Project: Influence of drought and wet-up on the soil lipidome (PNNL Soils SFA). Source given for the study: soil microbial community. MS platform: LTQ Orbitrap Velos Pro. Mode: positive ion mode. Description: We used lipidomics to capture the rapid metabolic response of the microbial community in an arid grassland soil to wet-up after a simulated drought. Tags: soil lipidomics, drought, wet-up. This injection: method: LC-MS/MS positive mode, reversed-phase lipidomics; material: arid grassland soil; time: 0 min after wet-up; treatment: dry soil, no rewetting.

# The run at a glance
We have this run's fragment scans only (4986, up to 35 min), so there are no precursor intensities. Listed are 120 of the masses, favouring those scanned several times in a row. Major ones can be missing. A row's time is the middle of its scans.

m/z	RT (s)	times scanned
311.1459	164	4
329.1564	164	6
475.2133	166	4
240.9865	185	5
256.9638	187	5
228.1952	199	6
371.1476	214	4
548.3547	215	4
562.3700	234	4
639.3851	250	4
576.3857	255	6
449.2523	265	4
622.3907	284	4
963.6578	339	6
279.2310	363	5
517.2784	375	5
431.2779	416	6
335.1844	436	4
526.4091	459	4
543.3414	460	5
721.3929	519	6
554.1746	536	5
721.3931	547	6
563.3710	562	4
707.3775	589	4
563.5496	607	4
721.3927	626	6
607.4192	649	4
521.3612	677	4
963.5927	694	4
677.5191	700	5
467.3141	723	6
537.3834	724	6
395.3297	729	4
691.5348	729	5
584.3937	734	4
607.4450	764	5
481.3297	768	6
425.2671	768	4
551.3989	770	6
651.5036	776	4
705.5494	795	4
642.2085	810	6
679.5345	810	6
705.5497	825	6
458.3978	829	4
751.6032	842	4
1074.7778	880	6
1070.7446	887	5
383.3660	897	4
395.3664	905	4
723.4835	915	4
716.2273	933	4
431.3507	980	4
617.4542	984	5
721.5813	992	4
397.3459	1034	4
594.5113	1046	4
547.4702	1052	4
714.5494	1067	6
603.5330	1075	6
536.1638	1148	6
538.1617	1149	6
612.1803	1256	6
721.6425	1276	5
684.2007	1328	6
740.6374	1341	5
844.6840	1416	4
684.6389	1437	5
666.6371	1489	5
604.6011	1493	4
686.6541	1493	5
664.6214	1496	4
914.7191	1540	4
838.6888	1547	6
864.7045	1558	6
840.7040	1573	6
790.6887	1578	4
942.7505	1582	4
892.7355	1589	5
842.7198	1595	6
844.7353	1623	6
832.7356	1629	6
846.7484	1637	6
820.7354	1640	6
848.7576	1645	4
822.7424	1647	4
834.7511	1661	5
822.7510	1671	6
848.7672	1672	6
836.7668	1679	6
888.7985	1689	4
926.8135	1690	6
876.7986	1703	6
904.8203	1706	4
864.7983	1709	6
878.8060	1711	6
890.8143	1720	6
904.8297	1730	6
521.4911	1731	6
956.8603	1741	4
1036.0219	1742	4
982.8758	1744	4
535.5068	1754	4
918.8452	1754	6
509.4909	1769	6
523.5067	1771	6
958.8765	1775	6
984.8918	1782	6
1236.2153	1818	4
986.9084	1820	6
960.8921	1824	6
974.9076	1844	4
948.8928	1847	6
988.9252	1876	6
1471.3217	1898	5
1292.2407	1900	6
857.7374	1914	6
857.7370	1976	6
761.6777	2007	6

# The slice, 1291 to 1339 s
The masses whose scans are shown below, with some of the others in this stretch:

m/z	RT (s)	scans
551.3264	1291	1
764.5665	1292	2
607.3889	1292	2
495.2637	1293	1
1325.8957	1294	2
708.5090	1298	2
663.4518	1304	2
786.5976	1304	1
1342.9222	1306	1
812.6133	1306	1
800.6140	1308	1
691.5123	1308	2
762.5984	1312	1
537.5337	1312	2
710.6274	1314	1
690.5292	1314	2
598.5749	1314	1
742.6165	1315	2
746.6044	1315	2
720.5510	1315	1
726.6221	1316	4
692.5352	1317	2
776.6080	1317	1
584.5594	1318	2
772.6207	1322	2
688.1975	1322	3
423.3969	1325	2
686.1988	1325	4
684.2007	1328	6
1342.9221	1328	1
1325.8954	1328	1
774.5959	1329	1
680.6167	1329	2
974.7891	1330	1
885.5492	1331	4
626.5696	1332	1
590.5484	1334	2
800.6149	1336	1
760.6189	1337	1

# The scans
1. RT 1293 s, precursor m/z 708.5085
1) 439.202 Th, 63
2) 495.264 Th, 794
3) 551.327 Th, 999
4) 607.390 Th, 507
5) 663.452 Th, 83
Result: Formula candidates: C44H71NO4P+ 0.13.

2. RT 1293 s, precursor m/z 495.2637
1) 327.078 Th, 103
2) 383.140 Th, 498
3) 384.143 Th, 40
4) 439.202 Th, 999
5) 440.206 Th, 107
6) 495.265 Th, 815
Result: [M+H]+ of C30H39O4P; best candidate, uncertain: tris(4-tert-butylphenyl) phosphate, CC(C)(C)c1ccc(OP(=O)(Oc2ccc(C(C)(C)C)cc2)Oc2ccc(C(C)(C)C)cc2)cc1. Class: Organic phosphoric acids and derivatives.
Assigned peaks:
495.265: precursor
439.202: C26H32O4P+
383.140: C22H24O4P+
327.078: C18H16O4P+
Ranked candidates for C30H39O4P [M+H]+:
0.54 tris(4-tert-butylphenyl) phosphate, CC(C)(C)c1ccc(OP(=O)(Oc2ccc(C(C)(C)C)cc2)Oc2ccc(C(C)(C)C)cc2)cc1
0.09 Tris(tert-butylphenyl) phosphate, CC(C)(C)c1ccccc1OP(=O)(Oc1ccccc1C(C)(C)C)Oc1ccccc1C(C)(C)C
0.06 tris[4-(2-methylpropyl)phenyl] phosphate, CC(C)Cc1ccc(OP(=O)(Oc2ccc(CC(C)C)cc2)Oc2ccc(CC(C)C)cc2)cc1
0.31 none of these

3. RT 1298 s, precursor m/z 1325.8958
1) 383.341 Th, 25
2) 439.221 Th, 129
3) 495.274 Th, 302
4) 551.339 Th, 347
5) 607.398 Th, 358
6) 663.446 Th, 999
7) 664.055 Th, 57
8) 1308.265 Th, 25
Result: Ion formula probably C84H127O8P2+. Another ion of the same compound would help confirm this. Some main peaks are unassigned, so the spectrum may be mixed.

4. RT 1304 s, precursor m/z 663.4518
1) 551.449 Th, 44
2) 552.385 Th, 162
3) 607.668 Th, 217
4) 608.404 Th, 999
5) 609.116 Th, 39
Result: Ion formula C42H64O4P+; adduct and structure open. A better scan would help confirm this.

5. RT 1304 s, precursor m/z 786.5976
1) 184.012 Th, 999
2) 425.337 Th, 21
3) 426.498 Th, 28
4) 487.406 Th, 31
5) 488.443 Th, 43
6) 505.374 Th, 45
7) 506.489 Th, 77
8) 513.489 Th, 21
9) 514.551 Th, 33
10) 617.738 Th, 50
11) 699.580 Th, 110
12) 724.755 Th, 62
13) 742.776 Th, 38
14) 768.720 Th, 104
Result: Ion formula probably C44H85NO8P+. Class: Glycerophospholipids.
Assigned peaks:
699.580: C44H77NO5+•
506.489: C33H64NO2+
488.443: C32H58NO2+

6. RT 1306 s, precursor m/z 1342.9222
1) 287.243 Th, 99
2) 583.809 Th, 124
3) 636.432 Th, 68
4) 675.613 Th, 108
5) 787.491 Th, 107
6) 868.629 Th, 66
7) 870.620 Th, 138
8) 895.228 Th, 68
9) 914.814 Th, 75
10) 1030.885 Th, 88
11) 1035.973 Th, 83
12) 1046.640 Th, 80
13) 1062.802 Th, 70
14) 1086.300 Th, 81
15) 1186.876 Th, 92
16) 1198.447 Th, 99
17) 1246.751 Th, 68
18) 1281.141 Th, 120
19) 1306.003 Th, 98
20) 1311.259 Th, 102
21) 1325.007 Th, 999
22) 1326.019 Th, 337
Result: Ion formula C84H130NO8P2+; adduct and structure open. Another ion of the same compound would help confirm this. Some main peaks are unassigned, so the spectrum may be mixed.

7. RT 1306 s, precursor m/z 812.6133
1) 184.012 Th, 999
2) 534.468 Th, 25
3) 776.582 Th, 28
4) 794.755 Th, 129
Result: Ion formula probably C46H87NO8P+.

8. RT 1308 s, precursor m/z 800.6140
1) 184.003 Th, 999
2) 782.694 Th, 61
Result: Ion formula probably C45H87NO8P+. A better scan would help confirm this.

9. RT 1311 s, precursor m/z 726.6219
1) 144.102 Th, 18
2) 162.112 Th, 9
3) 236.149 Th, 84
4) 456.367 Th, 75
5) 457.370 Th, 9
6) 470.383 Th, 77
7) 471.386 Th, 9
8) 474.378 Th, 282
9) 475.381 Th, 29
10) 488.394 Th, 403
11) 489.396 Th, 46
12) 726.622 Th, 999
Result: Level 3: DGTS 33:0 | C43H83NO7 | [M+H]+.
Assigned peaks:
726.622: precursor
488.394: C27H54NO6+
474.378: C26H52NO6+
470.383: C27H52NO5+
456.367: C26H50NO5+
236.149: C10H22NO5+
144.102: C7H14NO2+

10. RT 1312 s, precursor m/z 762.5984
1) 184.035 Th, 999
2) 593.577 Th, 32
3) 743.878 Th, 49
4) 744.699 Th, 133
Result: Ion formula probably C42H85NO8P+.

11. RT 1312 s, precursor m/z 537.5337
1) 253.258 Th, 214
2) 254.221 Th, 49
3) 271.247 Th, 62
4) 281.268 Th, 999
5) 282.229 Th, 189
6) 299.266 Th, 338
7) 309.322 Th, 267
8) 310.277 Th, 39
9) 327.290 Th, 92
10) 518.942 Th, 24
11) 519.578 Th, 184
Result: Ion formula C34H69N2O2+; adduct and structure open. A better scan would help confirm this. Some main peaks are unassigned, so the spectrum may be mixed.

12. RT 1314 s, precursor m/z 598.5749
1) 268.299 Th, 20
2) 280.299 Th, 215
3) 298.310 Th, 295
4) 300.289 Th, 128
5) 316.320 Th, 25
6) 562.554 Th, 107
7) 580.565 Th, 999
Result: A weak lead: Cer 37:0;O3, C37H75NO4, [M+H]+.
Assigned peaks:
580.565: C37H74NO3+
562.554: C37H72NO2+
300.289: C18H38NO2+
298.310: C19H40NO+
280.299: C19H38N+

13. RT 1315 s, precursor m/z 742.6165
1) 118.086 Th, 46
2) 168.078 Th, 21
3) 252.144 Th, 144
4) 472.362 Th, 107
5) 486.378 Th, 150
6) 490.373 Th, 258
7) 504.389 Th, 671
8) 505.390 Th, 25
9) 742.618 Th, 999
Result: Likely formula C43H83NO8 ([M+H]+, ion C43H84NO8+). Class: Glycerolipids.
Assigned peaks:
742.618: precursor
504.389: C27H54NO7+
490.373: C26H52NO7+
486.378: C27H52NO6+
472.362: C26H50NO6+
252.144: C10H22NO6+
118.086: C5H12NO2+

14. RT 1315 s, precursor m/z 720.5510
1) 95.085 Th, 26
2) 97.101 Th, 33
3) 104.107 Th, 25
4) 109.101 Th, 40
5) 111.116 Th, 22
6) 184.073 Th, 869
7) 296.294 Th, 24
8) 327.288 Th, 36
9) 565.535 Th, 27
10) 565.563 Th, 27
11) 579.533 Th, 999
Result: Ion formula C39H79NO8P+; adduct and structure open. Class: Glycerophospholipids.
Assigned peaks:
579.533: C37H71O4+
184.073: C5H15NO4P+
109.101: C8H13+

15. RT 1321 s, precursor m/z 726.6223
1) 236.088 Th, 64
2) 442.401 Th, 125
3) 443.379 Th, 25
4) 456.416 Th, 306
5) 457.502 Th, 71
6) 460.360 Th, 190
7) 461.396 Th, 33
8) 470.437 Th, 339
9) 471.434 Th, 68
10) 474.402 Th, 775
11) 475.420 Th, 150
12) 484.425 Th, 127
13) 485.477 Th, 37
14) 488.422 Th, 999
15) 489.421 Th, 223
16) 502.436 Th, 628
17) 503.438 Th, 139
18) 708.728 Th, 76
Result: Ion formula C43H84NO7+; adduct and structure open. A better scan would help confirm this.

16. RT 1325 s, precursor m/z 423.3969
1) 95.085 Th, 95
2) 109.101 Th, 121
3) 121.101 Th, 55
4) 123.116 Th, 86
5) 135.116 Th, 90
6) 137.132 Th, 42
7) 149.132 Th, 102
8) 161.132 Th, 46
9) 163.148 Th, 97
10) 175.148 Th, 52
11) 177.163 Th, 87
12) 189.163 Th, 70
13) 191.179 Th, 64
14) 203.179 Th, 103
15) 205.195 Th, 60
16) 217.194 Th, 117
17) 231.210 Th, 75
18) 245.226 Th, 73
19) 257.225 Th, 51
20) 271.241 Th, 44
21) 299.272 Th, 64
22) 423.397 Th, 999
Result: Ion formula probably C31H51+.
Assigned peaks:
423.397: precursor
299.272: C22H35+
271.241: C20H31+
257.225: C19H29+
245.226: C18H29+
231.210: C17H27+
217.194: C16H25+
205.195: C15H25+
203.179: C15H23+
191.179: C14H23+
189.163: C14H21+
177.163: C13H21+
175.148: C13H19+
163.148: C12H19+
161.132: C12H17+
149.132: C11H17+
137.132: C10H17+
135.116: C10H15+
123.116: C9H15+
121.101: C9H13+
109.101: C8H13+
95.085: C7H11+

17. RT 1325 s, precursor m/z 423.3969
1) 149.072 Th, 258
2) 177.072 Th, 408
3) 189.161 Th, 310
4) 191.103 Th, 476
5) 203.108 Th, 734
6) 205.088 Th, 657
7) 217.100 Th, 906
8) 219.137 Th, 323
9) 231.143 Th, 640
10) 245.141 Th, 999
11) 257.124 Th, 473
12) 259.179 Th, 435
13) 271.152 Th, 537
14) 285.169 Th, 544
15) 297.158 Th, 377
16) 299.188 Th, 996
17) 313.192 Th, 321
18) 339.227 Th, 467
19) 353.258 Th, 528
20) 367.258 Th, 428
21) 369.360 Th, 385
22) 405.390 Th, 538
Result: Ion formula probably C31H51+. A better scan would help confirm this. Some main peaks are unassigned, so the spectrum may be mixed.

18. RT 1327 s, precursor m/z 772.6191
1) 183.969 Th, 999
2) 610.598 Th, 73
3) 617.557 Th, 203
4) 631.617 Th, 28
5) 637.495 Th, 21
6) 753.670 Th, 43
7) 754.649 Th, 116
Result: Ion formula probably C44H87NO7P+. A better scan would help confirm this. Some main peaks are unassigned, so the spectrum may be mixed.

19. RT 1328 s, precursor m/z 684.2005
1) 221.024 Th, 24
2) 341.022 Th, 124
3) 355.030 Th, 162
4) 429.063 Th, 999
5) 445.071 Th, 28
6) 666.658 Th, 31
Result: Likely siloxane background ion. A better scan would help confirm this.

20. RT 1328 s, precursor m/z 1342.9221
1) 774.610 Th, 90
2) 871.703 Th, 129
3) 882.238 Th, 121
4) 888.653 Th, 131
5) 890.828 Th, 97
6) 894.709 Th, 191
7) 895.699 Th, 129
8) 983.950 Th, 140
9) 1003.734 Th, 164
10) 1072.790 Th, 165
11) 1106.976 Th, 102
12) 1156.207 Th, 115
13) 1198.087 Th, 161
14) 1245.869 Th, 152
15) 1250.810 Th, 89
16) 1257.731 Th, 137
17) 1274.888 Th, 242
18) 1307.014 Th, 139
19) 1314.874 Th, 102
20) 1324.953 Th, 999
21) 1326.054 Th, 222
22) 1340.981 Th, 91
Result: Ion formula probably C84H130NO8P2+. Another ion of the same compound would help confirm this.

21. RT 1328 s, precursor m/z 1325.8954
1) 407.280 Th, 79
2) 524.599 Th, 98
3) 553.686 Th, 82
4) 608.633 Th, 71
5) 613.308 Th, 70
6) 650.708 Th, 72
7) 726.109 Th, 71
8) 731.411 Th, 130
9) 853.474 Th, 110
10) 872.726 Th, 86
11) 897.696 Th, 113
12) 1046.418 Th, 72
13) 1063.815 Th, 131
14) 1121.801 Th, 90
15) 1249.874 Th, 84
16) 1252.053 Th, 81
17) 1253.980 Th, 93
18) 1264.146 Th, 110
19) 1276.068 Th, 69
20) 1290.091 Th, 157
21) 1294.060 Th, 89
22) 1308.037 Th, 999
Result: Ion formula probably C84H127O8P2+. Another ion of the same compound would help confirm this.

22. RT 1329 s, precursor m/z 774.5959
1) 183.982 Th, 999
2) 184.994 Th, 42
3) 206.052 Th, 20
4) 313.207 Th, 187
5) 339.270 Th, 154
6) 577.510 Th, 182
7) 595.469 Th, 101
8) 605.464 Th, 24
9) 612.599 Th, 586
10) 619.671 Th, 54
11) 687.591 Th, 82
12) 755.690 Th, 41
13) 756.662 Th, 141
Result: Ion formula probably C43H85NO8P+. A better scan would help confirm this.

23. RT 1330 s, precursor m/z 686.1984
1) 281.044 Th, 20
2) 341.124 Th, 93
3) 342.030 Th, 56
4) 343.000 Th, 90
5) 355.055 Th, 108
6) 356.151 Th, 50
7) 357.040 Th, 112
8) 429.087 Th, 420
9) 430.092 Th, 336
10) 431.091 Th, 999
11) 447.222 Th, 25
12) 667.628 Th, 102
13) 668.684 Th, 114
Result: Likely siloxane background ion. A better scan would help confirm this.

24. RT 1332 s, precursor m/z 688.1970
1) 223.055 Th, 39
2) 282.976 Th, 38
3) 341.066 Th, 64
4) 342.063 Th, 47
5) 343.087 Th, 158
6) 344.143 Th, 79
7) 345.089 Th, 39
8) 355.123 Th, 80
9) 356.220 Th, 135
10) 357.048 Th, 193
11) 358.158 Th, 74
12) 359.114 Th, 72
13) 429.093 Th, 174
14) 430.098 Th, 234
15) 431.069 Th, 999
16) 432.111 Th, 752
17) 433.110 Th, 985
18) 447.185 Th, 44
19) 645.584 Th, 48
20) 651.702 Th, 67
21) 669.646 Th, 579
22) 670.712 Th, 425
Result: Formula candidates: C34H35NNaO13+ 0.09.

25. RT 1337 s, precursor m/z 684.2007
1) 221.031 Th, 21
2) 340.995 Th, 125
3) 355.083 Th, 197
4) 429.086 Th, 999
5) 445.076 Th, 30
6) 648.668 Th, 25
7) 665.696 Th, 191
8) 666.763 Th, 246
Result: Likely siloxane background ion. A better scan would help confirm this.

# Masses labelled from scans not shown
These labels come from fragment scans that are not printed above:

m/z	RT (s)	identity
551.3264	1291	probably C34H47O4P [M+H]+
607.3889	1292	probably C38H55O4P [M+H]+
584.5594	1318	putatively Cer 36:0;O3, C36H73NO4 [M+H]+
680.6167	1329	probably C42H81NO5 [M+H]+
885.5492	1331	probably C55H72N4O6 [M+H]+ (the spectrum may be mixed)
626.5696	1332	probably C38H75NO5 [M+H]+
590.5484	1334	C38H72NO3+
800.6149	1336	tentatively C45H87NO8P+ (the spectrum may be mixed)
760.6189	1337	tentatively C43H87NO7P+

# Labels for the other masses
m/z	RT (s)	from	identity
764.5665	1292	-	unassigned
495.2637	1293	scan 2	tentatively tris(4-tert-butylphenyl) phosphate, C30H39O4P [M+H]+, usually a lab contaminant
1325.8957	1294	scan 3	tentatively C84H127O8P2+ (the spectrum may be mixed)
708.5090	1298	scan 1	unassigned
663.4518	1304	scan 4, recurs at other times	probably C42H64O4P+ (perhaps background, or a peak's tail)
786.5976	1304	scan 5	tentatively C44H85NO8P+
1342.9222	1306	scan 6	probably C84H130NO8P2+ (the spectrum may be mixed)
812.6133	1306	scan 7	tentatively C46H87NO8P+
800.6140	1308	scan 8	tentatively C45H87NO8P+
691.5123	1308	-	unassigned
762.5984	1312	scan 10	tentatively C42H85NO8P+
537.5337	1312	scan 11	probably C34H69N2O2+ (the spectrum may be mixed)
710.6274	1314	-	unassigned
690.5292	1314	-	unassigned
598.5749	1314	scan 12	tentatively Cer 37:0;O3, C37H75NO4 [M+H]+
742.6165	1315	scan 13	probably C43H83NO8 [M+H]+
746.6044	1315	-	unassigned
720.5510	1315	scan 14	C39H79NO8P+
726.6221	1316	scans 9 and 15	DGTS 33:0, C43H83NO7 [M+H]+
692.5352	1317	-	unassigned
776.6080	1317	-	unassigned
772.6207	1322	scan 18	tentatively C44H87NO7P+ (the spectrum may be mixed)
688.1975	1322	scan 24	unassigned
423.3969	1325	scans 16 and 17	tentatively C31H51+
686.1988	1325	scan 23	probably a siloxane background ion
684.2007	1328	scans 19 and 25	probably a siloxane background ion
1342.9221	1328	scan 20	tentatively C84H130NO8P2+
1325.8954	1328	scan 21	tentatively C84H127O8P2+
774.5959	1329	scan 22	tentatively C43H85NO8P+
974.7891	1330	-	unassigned